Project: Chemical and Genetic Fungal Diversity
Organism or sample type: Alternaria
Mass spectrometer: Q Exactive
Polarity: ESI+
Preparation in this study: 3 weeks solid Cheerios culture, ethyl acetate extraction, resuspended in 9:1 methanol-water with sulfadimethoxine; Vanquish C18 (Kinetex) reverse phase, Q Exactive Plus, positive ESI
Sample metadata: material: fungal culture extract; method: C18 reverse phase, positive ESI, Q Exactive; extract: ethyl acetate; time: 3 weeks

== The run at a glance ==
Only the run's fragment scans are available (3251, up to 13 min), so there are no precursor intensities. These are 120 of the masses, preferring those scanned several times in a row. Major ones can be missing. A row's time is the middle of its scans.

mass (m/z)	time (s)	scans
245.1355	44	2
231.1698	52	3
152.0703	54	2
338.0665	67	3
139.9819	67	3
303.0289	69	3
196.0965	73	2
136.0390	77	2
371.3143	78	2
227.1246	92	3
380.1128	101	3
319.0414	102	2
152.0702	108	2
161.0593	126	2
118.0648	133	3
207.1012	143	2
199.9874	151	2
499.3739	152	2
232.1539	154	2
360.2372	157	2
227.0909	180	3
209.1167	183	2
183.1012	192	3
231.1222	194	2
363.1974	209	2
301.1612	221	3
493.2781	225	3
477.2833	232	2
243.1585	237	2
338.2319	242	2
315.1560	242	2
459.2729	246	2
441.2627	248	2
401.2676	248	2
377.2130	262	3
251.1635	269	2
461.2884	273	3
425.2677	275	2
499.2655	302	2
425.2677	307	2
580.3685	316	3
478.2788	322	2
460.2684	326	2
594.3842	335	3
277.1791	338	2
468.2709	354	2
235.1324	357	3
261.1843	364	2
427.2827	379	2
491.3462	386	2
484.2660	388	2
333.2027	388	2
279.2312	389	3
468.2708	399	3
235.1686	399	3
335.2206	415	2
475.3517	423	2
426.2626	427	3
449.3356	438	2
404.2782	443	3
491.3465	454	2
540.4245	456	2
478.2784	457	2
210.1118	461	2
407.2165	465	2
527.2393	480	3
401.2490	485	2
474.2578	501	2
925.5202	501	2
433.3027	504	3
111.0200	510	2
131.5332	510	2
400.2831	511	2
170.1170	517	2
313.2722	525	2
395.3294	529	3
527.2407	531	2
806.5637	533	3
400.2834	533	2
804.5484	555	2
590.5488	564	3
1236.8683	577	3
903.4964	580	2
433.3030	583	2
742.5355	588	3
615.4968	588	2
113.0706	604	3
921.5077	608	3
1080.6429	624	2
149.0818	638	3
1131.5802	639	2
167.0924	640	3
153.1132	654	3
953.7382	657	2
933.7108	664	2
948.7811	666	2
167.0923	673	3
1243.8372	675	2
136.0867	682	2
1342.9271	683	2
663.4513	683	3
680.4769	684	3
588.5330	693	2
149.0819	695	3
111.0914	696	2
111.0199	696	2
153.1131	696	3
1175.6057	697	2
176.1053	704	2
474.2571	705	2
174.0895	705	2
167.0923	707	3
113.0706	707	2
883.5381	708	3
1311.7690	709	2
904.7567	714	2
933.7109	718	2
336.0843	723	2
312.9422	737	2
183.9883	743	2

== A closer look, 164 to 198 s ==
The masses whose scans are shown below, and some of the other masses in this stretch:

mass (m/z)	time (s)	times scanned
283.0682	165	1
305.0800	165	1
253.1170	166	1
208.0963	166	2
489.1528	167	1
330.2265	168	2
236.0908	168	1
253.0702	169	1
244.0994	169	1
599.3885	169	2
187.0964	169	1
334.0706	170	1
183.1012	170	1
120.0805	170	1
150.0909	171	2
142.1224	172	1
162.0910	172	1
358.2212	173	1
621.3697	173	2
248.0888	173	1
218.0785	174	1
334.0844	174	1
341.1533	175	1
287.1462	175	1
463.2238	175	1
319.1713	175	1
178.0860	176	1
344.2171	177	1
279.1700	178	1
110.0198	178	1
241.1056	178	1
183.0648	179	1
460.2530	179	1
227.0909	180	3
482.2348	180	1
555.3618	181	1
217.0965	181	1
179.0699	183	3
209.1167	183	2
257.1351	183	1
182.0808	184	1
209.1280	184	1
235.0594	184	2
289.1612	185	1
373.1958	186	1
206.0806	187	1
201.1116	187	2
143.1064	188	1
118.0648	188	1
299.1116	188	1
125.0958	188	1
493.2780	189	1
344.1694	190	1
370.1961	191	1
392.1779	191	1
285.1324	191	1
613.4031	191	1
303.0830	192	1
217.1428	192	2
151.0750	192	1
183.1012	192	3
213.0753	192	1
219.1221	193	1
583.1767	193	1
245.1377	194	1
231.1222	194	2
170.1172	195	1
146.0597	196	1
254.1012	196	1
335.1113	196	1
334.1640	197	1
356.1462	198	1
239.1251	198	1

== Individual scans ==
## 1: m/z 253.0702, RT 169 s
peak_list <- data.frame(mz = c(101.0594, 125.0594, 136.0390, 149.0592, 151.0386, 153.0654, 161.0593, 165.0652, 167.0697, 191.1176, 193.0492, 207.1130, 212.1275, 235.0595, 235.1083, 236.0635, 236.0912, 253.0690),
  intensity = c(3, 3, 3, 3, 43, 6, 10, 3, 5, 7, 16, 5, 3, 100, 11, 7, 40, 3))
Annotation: Ion C12H13O6+, likely [M+H]+ of C12H12O6; structure open. (p = 0.95).
Chance of each structure for C12H12O6 [M+H]+:
Cc1cc(O)cc2c1C(=O)CC(O)(CC(=O)O)O2 (in silico), p=0.10
5-(2,4-dihydroxy-6-methylphenyl)-3,5-dioxopentanoic acid, Cc1cc(O)cc(O)c1C(=O)CC(=O)CC(=O)O, p=0.06
CC1(O)CC(=O)c2c(CC(=O)O)cc(O)cc2O1 (in silico), p=0.06
something else, p=0.78
Peak assignments:
151.0386: C8H7O3+
161.0593: C10H9O2+ loss of C2H4O4
167.0697: C9H11O3+ loss of C3H2O3
193.0492: C10H9O4+ loss of C2H4O2
235.0595: C12H11O5+ loss of H2O
253.0690: precursor

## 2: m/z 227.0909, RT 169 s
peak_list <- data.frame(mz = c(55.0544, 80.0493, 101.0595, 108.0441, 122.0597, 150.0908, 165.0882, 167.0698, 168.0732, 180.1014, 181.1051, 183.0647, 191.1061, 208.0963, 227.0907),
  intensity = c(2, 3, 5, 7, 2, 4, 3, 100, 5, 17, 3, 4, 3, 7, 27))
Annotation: Ion C11H15O5+, likely [M+H]+ of C11H14O5; structure open. (p = 0.92).
Peak assignments:
101.0595: C5H9O2+
167.0698: C9H11O3+ loss of C2H4O2
183.0647: C9H11O4+ loss of C2H4O
227.0907: precursor

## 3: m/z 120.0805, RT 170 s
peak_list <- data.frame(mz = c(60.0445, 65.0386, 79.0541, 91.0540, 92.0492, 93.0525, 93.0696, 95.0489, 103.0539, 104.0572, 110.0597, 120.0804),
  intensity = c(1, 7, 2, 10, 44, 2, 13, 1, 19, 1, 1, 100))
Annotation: Composition C8H10N+; not identified further. (p = 1.00).
Peak assignments:
65.0386: C5H5+ loss of C3H5N
79.0541: C6H7+ loss of C2H3N
91.0540: C7H7+ loss of CH3N
92.0492: C6H6N+ loss of C2H4
93.0696: C7H9+ loss of HCN
103.0539: C8H7+ loss of NH3
120.0804: precursor

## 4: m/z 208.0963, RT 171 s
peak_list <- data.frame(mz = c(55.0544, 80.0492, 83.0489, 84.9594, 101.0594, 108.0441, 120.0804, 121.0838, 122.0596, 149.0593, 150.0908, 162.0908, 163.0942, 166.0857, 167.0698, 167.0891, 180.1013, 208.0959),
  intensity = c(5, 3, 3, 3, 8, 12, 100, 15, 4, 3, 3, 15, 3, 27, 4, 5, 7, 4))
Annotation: Composition C11H14NO3+; not identified further. (p = 1.00). Class: Carboxylic acids and derivatives.
Peak assignments:
55.0544: C4H7+
101.0594: C5H9O2+
108.0441: C6H6NO+
120.0804: C8H10N+ loss of C3H4O3
122.0596: C7H8NO+ loss of C4H6O2
162.0908: C10H12NO+ loss of CH2O2
166.0857: C9H12NO2+ loss of C2H2O
180.1013: C10H14NO2+ loss of CO
208.0959: precursor

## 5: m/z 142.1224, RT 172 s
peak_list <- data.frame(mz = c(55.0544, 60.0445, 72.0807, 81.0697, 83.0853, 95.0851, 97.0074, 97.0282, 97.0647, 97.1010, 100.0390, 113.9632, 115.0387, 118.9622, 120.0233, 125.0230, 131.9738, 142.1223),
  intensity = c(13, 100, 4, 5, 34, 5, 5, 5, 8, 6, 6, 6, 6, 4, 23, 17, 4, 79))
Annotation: Ion C8H16NO+, likely [M+H]+ of C8H15NO; structure open. (p = 0.91).
Chance of each structure for C8H15NO [M+H]+:
N-Cyclohexylacetamide, CC(=O)NC1CCCCC1, p=0.47
something else, p=0.53
Peak assignments:
55.0544: C4H7+ loss of C4H9NO
60.0445: C2H6NO+ loss of C6H10
81.0697: C6H9+ loss of C2H7NO
83.0853: C6H11+ loss of C2H5NO
95.0851: C7H11+ loss of CH5NO
97.0647: C6H9O+ loss of C2H7N
97.1010: C7H13+ loss of CH3NO
142.1223: precursor

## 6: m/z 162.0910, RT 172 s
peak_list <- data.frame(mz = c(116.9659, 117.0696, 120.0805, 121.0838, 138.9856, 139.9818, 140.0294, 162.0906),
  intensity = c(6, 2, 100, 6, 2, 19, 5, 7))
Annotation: Composition C10H12NO+; not identified further. (p = 1.00).
Peak assignments:
120.0805: C8H10N+ loss of C2H2O
162.0906: precursor

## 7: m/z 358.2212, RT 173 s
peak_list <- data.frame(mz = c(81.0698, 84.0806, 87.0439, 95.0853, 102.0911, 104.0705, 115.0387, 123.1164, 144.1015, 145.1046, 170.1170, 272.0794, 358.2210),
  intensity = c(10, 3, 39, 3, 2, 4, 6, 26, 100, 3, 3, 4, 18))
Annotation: Composition C18H32NO6+; not identified further. (p = 0.91).
Peak assignments:
81.0698: C6H9+
87.0439: C4H7O2+
104.0705: C4H10NO2+
115.0387: C5H7O3+
123.1164: C9H15+
144.1015: C7H14NO2+
358.2210: precursor

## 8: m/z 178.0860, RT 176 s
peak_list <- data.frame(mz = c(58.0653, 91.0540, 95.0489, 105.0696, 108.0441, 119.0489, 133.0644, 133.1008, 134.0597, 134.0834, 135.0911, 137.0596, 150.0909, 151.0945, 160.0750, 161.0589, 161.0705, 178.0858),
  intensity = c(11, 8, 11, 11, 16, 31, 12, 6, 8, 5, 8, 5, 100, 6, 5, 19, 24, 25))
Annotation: Composition C10H12NO2+; not identified further. (p = 1.00).
Peak assignments:
58.0653: C3H8N+
91.0540: C7H7+ loss of C3H5NO2
95.0489: C6H7O+ loss of C4H5NO
105.0696: C8H9+ loss of C2H3NO2
108.0441: C6H6NO+ loss of C4H6O
119.0489: C8H7O+ loss of C2H5NO
133.0644: C9H9O+ loss of CH3NO
134.0597: C8H8NO+ loss of C2H4O
137.0596: C8H9O2+ loss of C2H3N
150.0909: C9H12NO+ loss of CO
160.0750: C10H10NO+ loss of H2O
161.0589: C10H9O2+ loss of NH3
178.0858: precursor

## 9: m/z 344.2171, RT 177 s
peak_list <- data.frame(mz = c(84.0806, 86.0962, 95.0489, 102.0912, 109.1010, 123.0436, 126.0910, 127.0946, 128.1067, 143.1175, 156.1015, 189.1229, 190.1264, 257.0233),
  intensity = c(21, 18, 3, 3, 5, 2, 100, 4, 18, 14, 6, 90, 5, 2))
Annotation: Ion C16H30N3O5+, likely [M+H]+ of C16H29N3O5; structure open. (p = 1.00). Class: Carboxylic acids and derivatives.
Chance of each structure for C16H29N3O5 [M+H]+:
CC(=O)NCCCCC(NC(=O)C(CC(C)C)NC(C)=O)C(=O)O (in silico), p=0.15
CCC(C)C(NC(C)=O)C(=O)NC(CCCCNC(C)=O)C(=O)O (in silico), p=0.04
something else, p=0.81
Peak assignments:
84.0806: C5H10N+
86.0962: C5H12N+
109.1010: C8H13+
126.0910: C7H12NO+
128.1067: C7H14NO+
143.1175: C7H15N2O+
156.1015: C8H14NO2+
189.1229: C8H17N2O3+

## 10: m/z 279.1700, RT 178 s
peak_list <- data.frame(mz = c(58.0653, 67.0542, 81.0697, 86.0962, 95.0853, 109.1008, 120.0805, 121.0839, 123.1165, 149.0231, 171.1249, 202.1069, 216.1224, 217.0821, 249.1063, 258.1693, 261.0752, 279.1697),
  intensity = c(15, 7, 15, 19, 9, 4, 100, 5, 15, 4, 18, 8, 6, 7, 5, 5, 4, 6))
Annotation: Ion C15H23N2O3+, likely [M+H]+ of C15H22N2O3; structure open. (p = 0.99). Class: Carboxylic acids and derivatives.
Peak assignments:
58.0653: C3H8N+
67.0542: C5H7+
81.0697: C6H9+
86.0962: C5H12N+
95.0853: C7H11+
109.1008: C8H13+
120.0805: C8H10N+
123.1165: C9H15+
149.0231: C8H5O3+
279.1697: precursor

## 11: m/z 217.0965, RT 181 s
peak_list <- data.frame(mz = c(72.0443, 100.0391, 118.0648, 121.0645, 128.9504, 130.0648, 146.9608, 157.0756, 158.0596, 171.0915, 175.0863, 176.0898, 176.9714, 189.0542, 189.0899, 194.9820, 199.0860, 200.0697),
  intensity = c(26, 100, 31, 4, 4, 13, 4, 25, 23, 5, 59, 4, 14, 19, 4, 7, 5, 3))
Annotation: Composition C12H13N2O2+; not identified further. (p = 1.00).
Peak assignments:
72.0443: C3H6NO+
100.0391: C4H6NO2+
118.0648: C8H8N+ loss of C4H5NO2
121.0645: C8H9O+ loss of C4H4N2O
130.0648: C9H8N+ loss of C3H5NO2
157.0756: C10H9N2+ loss of C2H4O2
158.0596: C10H8NO+ loss of C2H5NO
171.0915: C11H11N2+ loss of CH2O2
175.0863: C10H11N2O+ loss of C2H2O
199.0860: C12H11N2O+ loss of H2O

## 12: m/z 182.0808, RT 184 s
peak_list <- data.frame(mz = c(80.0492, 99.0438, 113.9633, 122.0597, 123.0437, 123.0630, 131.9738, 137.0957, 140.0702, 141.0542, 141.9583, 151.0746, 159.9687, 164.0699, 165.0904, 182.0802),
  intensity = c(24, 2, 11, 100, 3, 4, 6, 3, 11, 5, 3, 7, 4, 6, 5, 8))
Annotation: Ion C9H12NO3+, likely [M+H]+ of C9H11NO3; structure open. (p = 0.99).
Peak assignments:
80.0492: C5H6N+
122.0597: C7H8NO+ loss of C2H4O2
140.0702: C7H10NO2+ loss of C2H2O
141.0542: C7H9O3+ loss of C2H3N
164.0699: C9H10NO2+ loss of H2O
182.0802: precursor

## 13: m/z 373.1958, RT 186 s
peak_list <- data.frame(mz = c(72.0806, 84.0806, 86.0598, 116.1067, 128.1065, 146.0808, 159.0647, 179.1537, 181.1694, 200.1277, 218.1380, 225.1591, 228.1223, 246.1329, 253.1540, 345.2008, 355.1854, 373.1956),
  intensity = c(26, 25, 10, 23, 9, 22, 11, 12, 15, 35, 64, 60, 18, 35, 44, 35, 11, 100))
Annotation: Ion C17H29N2O7+, likely [M+H]+ of C17H28N2O7; structure open. (p = 0.85).
Peak assignments:
72.0806: C4H10N+
84.0806: C5H10N+
86.0598: C4H8NO+
116.1067: C6H14NO+
128.1065: C7H14NO+
146.0808: C6H12NO3+
159.0647: C7H11O4+
179.1537: C11H19N2+
181.1694: C11H21N2+
200.1277: C10H18NO3+
218.1380: C10H20NO4+
225.1591: C12H21N2O2+
228.1223: C11H18NO4+
246.1329: C11H20NO5+
253.1540: C13H21N2O3+
345.2008: C16H29N2O6+ loss of CO
355.1854: C17H27N2O6+ loss of H2O
373.1956: precursor

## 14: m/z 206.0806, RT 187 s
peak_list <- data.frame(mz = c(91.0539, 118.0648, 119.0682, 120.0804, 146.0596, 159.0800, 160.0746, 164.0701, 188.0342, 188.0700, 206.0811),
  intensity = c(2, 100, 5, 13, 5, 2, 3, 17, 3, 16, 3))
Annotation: Ion C11H12NO3+, likely [M+H]+ of C11H11NO3; structure open. (p = 0.86).
Chance of each structure:
2-acetamido-3-phenylprop-2-enoic acid, CC(=O)NC(=Cc1ccccc1)C(=O)O as [M+H]+, p=0.30
2-acetamido-3-hydroxy-3-phenylpropanoic acid, CC(=O)NC(C(=O)O)C(O)c1ccccc1 as [M+H-H2O]+, p=0.04
3-acetamido-2-phenylprop-2-enoic acid, CC(=O)NC=C(C(=O)O)c1ccccc1 as [M+H]+, p=0.03
something else, p=0.63
Peak assignments:
118.0648: C8H8N+ loss of C3H4O3
120.0804: C8H10N+ loss of C3H2O3
146.0596: C9H8NO+ loss of C2H4O2
164.0701: C9H10NO2+ loss of C2H2O
188.0700: C11H10NO2+ loss of H2O
206.0811: precursor

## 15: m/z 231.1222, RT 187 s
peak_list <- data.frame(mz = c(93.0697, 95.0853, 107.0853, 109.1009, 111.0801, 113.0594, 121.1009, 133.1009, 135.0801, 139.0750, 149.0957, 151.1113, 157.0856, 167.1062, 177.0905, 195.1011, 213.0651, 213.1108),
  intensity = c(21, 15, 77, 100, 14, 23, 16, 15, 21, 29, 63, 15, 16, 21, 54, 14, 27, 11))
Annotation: Ion C11H19O5+, likely [M+H]+ of C11H18O5; structure open. (p = 0.91).
Peak assignments:
93.0697: C7H9+
95.0853: C7H11+
107.0853: C8H11+
109.1009: C8H13+
111.0801: C7H11O+
113.0594: C6H9O2+
121.1009: C9H13+
133.1009: C10H13+
135.0801: C9H11O+
139.0750: C8H11O2+ loss of C3H8O3
149.0957: C10H13O+
151.1113: C10H15O+ loss of CH4O4
157.0856: C8H13O3+ loss of C3H6O2
167.1062: C10H15O2+ loss of CH2O2 + H2O
177.0905: C11H13O2+ loss of 3 H2O
195.1011: C11H15O3+ loss of 2 H2O
213.1108: C11H17O4+ loss of H2O

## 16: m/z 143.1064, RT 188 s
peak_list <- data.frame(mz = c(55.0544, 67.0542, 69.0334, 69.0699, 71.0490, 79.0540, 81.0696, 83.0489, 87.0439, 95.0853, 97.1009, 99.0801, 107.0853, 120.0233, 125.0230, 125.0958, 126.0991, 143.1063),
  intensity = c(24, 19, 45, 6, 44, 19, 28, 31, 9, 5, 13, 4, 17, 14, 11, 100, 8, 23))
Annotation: Composition C8H15O2+; not identified further. (p = 0.98).
Peak assignments:
55.0544: C4H7+ loss of C4H8O2
67.0542: C5H7+ loss of C3H8O2
69.0334: C4H5O+ loss of C4H10O
69.0699: C5H9+ loss of C3H6O2
71.0490: C4H7O+ loss of C4H8O
79.0540: C6H7+
81.0696: C6H9+ loss of C2H6O2
83.0489: C5H7O+ loss of C3H8O
87.0439: C4H7O2+ loss of C4H8
95.0853: C7H11+ loss of CH4O2
97.1009: C7H13+ loss of CH2O2
99.0801: C6H11O+ loss of C2H4O
107.0853: C8H11+ loss of 2 H2O
125.0958: C8H13O+ loss of H2O
143.1063: precursor

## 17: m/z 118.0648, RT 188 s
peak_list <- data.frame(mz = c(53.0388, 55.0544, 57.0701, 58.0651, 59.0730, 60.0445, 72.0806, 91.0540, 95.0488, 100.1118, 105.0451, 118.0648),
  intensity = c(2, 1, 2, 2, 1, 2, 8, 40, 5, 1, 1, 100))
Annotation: Composition C8H8N+; not identified further. (p = 1.00).
Peak assignments:
53.0388: C4H5+ loss of C4H3N
91.0540: C7H7+ loss of HCN
118.0648: precursor

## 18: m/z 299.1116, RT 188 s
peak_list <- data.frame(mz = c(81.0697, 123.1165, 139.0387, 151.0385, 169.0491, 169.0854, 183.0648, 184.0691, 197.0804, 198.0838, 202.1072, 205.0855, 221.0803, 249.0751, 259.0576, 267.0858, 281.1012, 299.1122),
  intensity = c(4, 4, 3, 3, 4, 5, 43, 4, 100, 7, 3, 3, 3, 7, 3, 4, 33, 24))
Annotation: Composition C14H19O7+; not identified further. (p = 1.00).
Peak assignments:
169.0491: C8H9O4+
169.0854: C9H13O3+
183.0648: C9H11O4+
197.0804: C10H13O4+
249.0751: C13H13O5+
281.1012: C14H17O6+ loss of H2O
299.1122: precursor

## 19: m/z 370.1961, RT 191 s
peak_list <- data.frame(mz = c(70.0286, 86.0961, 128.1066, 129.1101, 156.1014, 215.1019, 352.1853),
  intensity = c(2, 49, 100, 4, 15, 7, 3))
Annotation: Ion C17H28N3O6+, likely [M+H]+ of C17H27N3O6; structure open. (p = 0.86). Class: Carboxylic acids and derivatives.
Peak assignments:
86.0961: C5H12N+
128.1066: C7H14NO+
156.1014: C8H14NO2+
215.1019: C9H15N2O4+

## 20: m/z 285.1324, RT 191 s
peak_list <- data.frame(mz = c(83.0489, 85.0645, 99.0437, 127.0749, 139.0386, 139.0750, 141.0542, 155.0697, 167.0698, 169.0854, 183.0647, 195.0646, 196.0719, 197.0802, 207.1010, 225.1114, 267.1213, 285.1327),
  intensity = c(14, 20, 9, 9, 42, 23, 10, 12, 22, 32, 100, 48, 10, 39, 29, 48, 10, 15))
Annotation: Ion C14H21O6+, likely [M+H]+ of C14H20O6; structure open. (p = 0.99).
Peak assignments:
83.0489: C5H7O+
85.0645: C5H9O+
99.0437: C5H7O2+
127.0749: C7H11O2+
139.0386: C7H7O3+
139.0750: C8H11O2+
141.0542: C7H9O3+
155.0697: C8H11O3+
167.0698: C9H11O3+
169.0854: C9H13O3+
183.0647: C9H11O4+
195.0646: C10H11O4+ loss of C4H10O2
196.0719: C10H12O4+•
197.0802: C10H13O4+ loss of C4H8O2
207.1010: C12H15O3+ loss of C2H6O3
225.1114: C12H17O4+ loss of C2H4O2
267.1213: C14H19O5+ loss of H2O
285.1327: precursor

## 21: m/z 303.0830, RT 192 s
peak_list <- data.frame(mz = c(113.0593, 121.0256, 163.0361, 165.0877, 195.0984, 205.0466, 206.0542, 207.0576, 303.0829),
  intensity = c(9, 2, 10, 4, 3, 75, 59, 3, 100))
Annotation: Ion C14H16NaO6+, likely [M+Na]+ of C14H16O6; structure open. (p = 0.99).
Chance of each structure for C14H16O6 [M+Na]+:
COc1cc(C(C)(O)C2OC(=O)C=C2C)oc(=O)c1C (in silico), p=0.14
COC1=CC(=O)OC2(C)C1C1C(OC)=CC(=O)OC12C, p=0.04
something else, p=0.82
Peak assignments:
113.0593: C6H9O2+
163.0361: C7H8NaO3+
205.0466: C9H10NaO4+ loss of C5H6O2
206.0542: C9H11NaO4+•
303.0829: precursor

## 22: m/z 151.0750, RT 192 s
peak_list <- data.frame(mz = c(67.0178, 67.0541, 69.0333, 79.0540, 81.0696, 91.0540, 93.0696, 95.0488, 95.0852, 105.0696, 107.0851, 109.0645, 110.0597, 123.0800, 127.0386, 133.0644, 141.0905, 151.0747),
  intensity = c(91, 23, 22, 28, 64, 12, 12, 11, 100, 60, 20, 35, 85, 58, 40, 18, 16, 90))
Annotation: Composition C9H11O2+; not identified further. (p = 0.98).
Peak assignments:
67.0178: C4H3O+ loss of C5H8O
67.0541: C5H7+ loss of C4H4O2
69.0333: C4H5O+ loss of C5H6O
79.0540: C6H7+ loss of C3H4O2
81.0696: C6H9+ loss of C3H2O2
91.0540: C7H7+ loss of C2H4O2
93.0696: C7H9+ loss of C2H2O2
95.0488: C6H7O+ loss of C3H4O
95.0852: C7H11+ loss of C2O2
105.0696: C8H9+ loss of CH2O2
107.0851: C8H11+ loss of CO2
109.0645: C7H9O+ loss of C2H2O
123.0800: C8H11O+ loss of CO
133.0644: C9H9O+ loss of H2O
151.0747: precursor

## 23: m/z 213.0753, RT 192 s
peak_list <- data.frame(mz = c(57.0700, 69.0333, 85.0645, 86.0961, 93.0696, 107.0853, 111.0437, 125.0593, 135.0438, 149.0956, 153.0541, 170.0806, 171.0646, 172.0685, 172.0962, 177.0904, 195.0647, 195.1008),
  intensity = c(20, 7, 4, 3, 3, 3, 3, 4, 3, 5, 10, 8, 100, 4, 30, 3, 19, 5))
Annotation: Ion C10H13O5+, likely [M+H]+ of C10H12O5; structure open. (p = 0.93).
Peak assignments:
57.0700: C4H9+
69.0333: C4H5O+
85.0645: C5H9O+
153.0541: C8H9O3+ loss of C2H4O2
171.0646: C8H11O4+ loss of C2H2O
195.0647: C10H11O4+ loss of H2O

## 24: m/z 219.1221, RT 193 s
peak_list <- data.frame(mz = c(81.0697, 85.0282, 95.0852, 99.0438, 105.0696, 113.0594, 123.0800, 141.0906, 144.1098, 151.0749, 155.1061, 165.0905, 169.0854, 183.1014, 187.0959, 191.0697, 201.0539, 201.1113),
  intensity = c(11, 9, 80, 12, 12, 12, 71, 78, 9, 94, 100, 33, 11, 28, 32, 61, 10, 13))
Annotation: Ion C10H19O5+, likely [M+H]+ of C10H18O5; structure open. (p = 1.00).
Peak assignments:
81.0697: C6H9+
85.0282: C4H5O2+
95.0852: C7H11+
99.0438: C5H7O2+
105.0696: C8H9+
113.0594: C6H9O2+
123.0800: C8H11O+
141.0906: C8H13O2+ loss of C2H6O3
151.0749: C9H11O2+
155.1061: C9H15O2+ loss of CH2O2 + H2O
165.0905: C10H13O2+ loss of 3 H2O
169.0854: C9H13O3+
183.1014: C10H15O3+ loss of 2 H2O
187.0959: C9H15O4+ loss of CH4O
201.1113: C10H17O4+ loss of H2O

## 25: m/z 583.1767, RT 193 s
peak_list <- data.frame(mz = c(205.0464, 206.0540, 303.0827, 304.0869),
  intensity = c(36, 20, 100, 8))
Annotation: Comes out with scan 21, and together they fit one molecule, C14H16O6, as [M+Na]+ there and [2M+Na]+ here. So this ion is probably C28H32NaO12+.
Peak assignments:
205.0464: C9H10NaO4+
206.0540: C9H11NaO4+•
303.0827: C14H16NaO6+

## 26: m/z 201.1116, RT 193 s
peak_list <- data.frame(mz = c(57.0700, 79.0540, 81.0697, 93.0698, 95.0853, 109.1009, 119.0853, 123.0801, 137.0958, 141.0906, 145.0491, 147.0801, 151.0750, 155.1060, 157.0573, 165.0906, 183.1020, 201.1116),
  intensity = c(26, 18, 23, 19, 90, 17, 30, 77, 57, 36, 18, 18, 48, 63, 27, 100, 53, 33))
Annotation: Composition C10H17O4+; not identified further. (p = 0.99).
Peak assignments:
57.0700: C4H9+
79.0540: C6H7+
81.0697: C6H9+
93.0698: C7H9+
95.0853: C7H11+
109.1009: C8H13+ loss of C2H4O4
119.0853: C9H11+
123.0801: C8H11O+ loss of C2H6O3
137.0958: C9H13O+ loss of CH2O2 + H2O
141.0906: C8H13O2+ loss of C2H4O2
145.0491: C6H9O4+ loss of C4H8
147.0801: C10H11O+ loss of 3 H2O
151.0750: C9H11O2+
155.1060: C9H15O2+ loss of CH2O2
165.0906: C10H13O2+ loss of 2 H2O
183.1020: C10H15O3+ loss of H2O
201.1116: precursor

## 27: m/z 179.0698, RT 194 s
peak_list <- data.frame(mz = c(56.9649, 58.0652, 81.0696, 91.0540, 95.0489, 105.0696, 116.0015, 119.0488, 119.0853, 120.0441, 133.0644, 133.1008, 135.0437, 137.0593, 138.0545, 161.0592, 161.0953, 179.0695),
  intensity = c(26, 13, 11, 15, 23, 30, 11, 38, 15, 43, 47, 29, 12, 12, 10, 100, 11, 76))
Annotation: Composition C10H11O3+; not identified further. Possibly formed in the source. (p = 1.00).
Peak assignments:
81.0696: C6H9+ loss of C4H2O3
91.0540: C7H7+ loss of C3H4O3
95.0489: C6H7O+ loss of C4H4O2
105.0696: C8H9+ loss of C2H2O3
119.0488: C8H7O+ loss of C2H4O2
133.0644: C9H9O+ loss of CH2O2
135.0437: C8H7O2+ loss of C2H4O
137.0593: C8H9O2+ loss of C2H2O
161.0592: C10H9O2+ loss of H2O
179.0695: precursor

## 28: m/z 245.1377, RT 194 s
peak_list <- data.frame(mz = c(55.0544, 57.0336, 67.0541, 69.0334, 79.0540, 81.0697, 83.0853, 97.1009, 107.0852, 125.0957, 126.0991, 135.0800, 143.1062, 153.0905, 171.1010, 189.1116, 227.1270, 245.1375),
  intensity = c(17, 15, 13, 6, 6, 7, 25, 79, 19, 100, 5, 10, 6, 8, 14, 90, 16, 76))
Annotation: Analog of Diethyl 2-methyl-3-oxosuccinate (CCOC(=O)C(=O)C(C)C(=O)OCC); mass difference +42.0470, +C3H6. Likely C12H20O5, observed as [M+H]+. The scaffold is a hypothesis.
Peak assignments:
55.0544: C4H7+
57.0336: C3H5O+
67.0541: C5H7+
69.0334: C4H5O+
79.0540: C6H7+
81.0697: C6H9+
83.0853: C6H11+
97.1009: C7H13+
107.0852: C8H11+
125.0957: C8H13O+
135.0800: C9H11O+
153.0905: C9H13O2+ loss of C3H8O3
171.1010: C9H15O3+ loss of C3H6O2
189.1116: C9H17O4+ loss of C3H4O
245.1375: precursor

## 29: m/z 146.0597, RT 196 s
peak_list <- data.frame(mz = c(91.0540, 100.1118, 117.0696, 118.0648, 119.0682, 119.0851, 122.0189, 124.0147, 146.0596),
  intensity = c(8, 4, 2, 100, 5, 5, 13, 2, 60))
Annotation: Composition C9H8NO+; not identified further. (p = 1.00). Class: Indoles and derivatives.
Peak assignments:
91.0540: C7H7+ loss of C2HNO
118.0648: C8H8N+ loss of CO
146.0596: precursor

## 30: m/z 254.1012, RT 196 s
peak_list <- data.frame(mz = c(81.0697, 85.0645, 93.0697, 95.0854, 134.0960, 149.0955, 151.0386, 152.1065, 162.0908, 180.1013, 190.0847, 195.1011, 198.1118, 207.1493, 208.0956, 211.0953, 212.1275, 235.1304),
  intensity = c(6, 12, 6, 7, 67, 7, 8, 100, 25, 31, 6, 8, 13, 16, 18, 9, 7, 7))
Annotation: Composition C12H16NO5+; not identified further. (p = 1.00).
Peak assignments:
81.0697: C6H9+
85.0645: C5H9O+
93.0697: C7H9+
95.0854: C7H11+
134.0960: C9H12N+
149.0955: C10H13O+
151.0386: C8H7O3+
152.1065: C9H14NO+
162.0908: C10H12NO+ loss of C2H4O4
180.1013: C10H14NO2+ loss of C2H2O3
195.1011: C11H15O3+ loss of CHNO2
198.1118: C10H16NO3+ loss of C2O2
208.0956: C11H14NO3+ loss of CH2O2
211.0953: C11H15O4+ loss of HNCO

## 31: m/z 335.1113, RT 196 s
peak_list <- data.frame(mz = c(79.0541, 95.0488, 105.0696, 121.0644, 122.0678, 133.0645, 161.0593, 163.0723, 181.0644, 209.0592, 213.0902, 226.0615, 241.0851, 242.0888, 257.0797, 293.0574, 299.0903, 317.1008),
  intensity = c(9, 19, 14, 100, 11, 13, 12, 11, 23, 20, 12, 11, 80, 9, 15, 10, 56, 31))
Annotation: Ion C17H19O7+, likely [M+H]+ of C17H18O7; structure open. (p = 0.96).
Peak assignments:
79.0541: C6H7+
95.0488: C6H7O+
105.0696: C8H9+
121.0644: C8H9O+
133.0645: C9H9O+
161.0593: C10H9O2+
181.0644: C13H9O+
209.0592: C14H9O2+
213.0902: C14H13O2+
226.0615: C14H10O3+•
241.0851: C15H13O3+ loss of C2H6O4
257.0797: C15H13O4+ loss of C2H6O3
299.0903: C17H15O5+ loss of 2 H2O
317.1008: C17H17O6+ loss of H2O

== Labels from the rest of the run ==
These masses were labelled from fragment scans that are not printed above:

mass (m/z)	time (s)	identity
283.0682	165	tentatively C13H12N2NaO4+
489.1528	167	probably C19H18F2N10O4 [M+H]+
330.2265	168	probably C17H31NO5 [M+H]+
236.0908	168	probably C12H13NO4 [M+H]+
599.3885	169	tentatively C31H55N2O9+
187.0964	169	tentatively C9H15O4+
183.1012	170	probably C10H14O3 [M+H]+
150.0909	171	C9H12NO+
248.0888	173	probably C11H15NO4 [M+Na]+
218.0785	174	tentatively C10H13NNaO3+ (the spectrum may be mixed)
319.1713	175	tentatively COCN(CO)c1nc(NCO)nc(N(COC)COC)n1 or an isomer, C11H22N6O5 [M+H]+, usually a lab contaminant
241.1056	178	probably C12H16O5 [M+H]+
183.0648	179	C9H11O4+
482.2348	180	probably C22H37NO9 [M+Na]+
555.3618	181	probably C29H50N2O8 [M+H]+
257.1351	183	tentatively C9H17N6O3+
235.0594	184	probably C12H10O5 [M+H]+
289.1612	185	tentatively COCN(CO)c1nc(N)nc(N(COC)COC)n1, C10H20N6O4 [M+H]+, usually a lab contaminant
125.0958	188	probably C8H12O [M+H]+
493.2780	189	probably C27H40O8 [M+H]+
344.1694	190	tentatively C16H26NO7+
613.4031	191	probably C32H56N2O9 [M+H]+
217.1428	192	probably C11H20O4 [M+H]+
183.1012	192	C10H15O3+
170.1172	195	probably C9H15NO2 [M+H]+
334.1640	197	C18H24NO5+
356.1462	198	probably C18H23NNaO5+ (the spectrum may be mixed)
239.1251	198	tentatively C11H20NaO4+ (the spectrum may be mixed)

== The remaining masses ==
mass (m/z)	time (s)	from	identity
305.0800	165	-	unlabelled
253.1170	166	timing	probably [M+NH4]+ of the molecule that gives 236.0908 (C12H13NO4)
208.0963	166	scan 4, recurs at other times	C11H14NO3+ (perhaps background, or a peak's tail)
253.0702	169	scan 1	probably C12H12O6 [M+H]+
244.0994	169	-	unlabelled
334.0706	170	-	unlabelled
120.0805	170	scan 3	C8H10N+
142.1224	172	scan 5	probably C8H15NO [M+H]+
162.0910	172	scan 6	C10H12NO+
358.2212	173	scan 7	C18H32NO6+
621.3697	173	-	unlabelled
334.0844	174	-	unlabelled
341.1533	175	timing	probably [M+Na]+ of the molecule that gives 319.1713 (tentatively COCN(CO)c1nc(NCO)nc(N(COC)COC)n1 or an isomer), usually a lab contaminant
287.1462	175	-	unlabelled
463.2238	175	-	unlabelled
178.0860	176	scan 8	C10H12NO2+
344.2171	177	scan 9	probably C16H29N3O5 [M+H]+
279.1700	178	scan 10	probably C15H22N2O3 [M+H]+
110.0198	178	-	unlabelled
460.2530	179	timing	probably [M+H]+ of the molecule that gives 482.2348 (C22H37NO9)
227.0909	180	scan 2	probably C11H14O5 [M+H]+
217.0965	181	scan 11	C12H13N2O2+
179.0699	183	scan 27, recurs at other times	C10H11O3+ (perhaps background, or a peak's tail)
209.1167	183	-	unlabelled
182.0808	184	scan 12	probably C9H11NO3 [M+H]+
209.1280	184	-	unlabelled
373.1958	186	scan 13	probably C17H28N2O7 [M+H]+
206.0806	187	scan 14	probably C11H11NO3 [M+H]+
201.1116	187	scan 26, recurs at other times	C10H17O4+ (perhaps background, or a peak's tail)
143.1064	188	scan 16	C8H15O2+
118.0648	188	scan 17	C8H8N+
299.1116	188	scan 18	C14H19O7+
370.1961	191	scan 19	probably C17H27N3O6 [M+H]+
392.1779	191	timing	probably [M+Na]+ of the molecule that gives 370.1961 (C17H27N3O6)
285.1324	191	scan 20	probably C14H20O6 [M+H]+
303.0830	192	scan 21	probably C14H16O6 [M+Na]+
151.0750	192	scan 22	C9H11O2+
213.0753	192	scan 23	probably C10H12O5 [M+H]+
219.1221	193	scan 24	probably C10H18O5 [M+H]+
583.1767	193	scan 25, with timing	probably [2M+Na]+ of the molecule that gives 303.0830 (C14H16O6)
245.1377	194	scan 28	probably C12H20O5 [M+H]+
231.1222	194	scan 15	probably C11H18O5 [M+H]+
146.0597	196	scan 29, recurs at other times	C9H8NO+ (perhaps background, or a peak's tail)
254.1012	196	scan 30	C12H16NO5+
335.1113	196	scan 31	probably C17H18O7 [M+H]+

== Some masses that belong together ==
- At 168 s, 2 masses probably come from one molecule, C12H13NO4: 236.0908 [M+H]+ and 253.1170 [M+NH4]+.
- At 175 s, 2 masses probably come from one molecule, tentatively COCN(CO)c1nc(NCO)nc(N(COC)COC)n1 or an isomer (C11H22N6O5), usually a lab contaminant: 319.1713 [M+H]+ and 341.1533 [M+Na]+.
- At 180 s, 2 masses probably come from one molecule, C22H37NO9: 482.2348 [M+Na]+ and 460.2530 [M+H]+.
- At 191 s, 2 masses probably come from one molecule, C17H27N3O6: 370.1961 [M+H]+ and 392.1779 [M+Na]+.
- At 192 s, 2 masses probably come from one molecule, C14H16O6: 303.0830 [M+Na]+ and 583.1767 [2M+Na]+.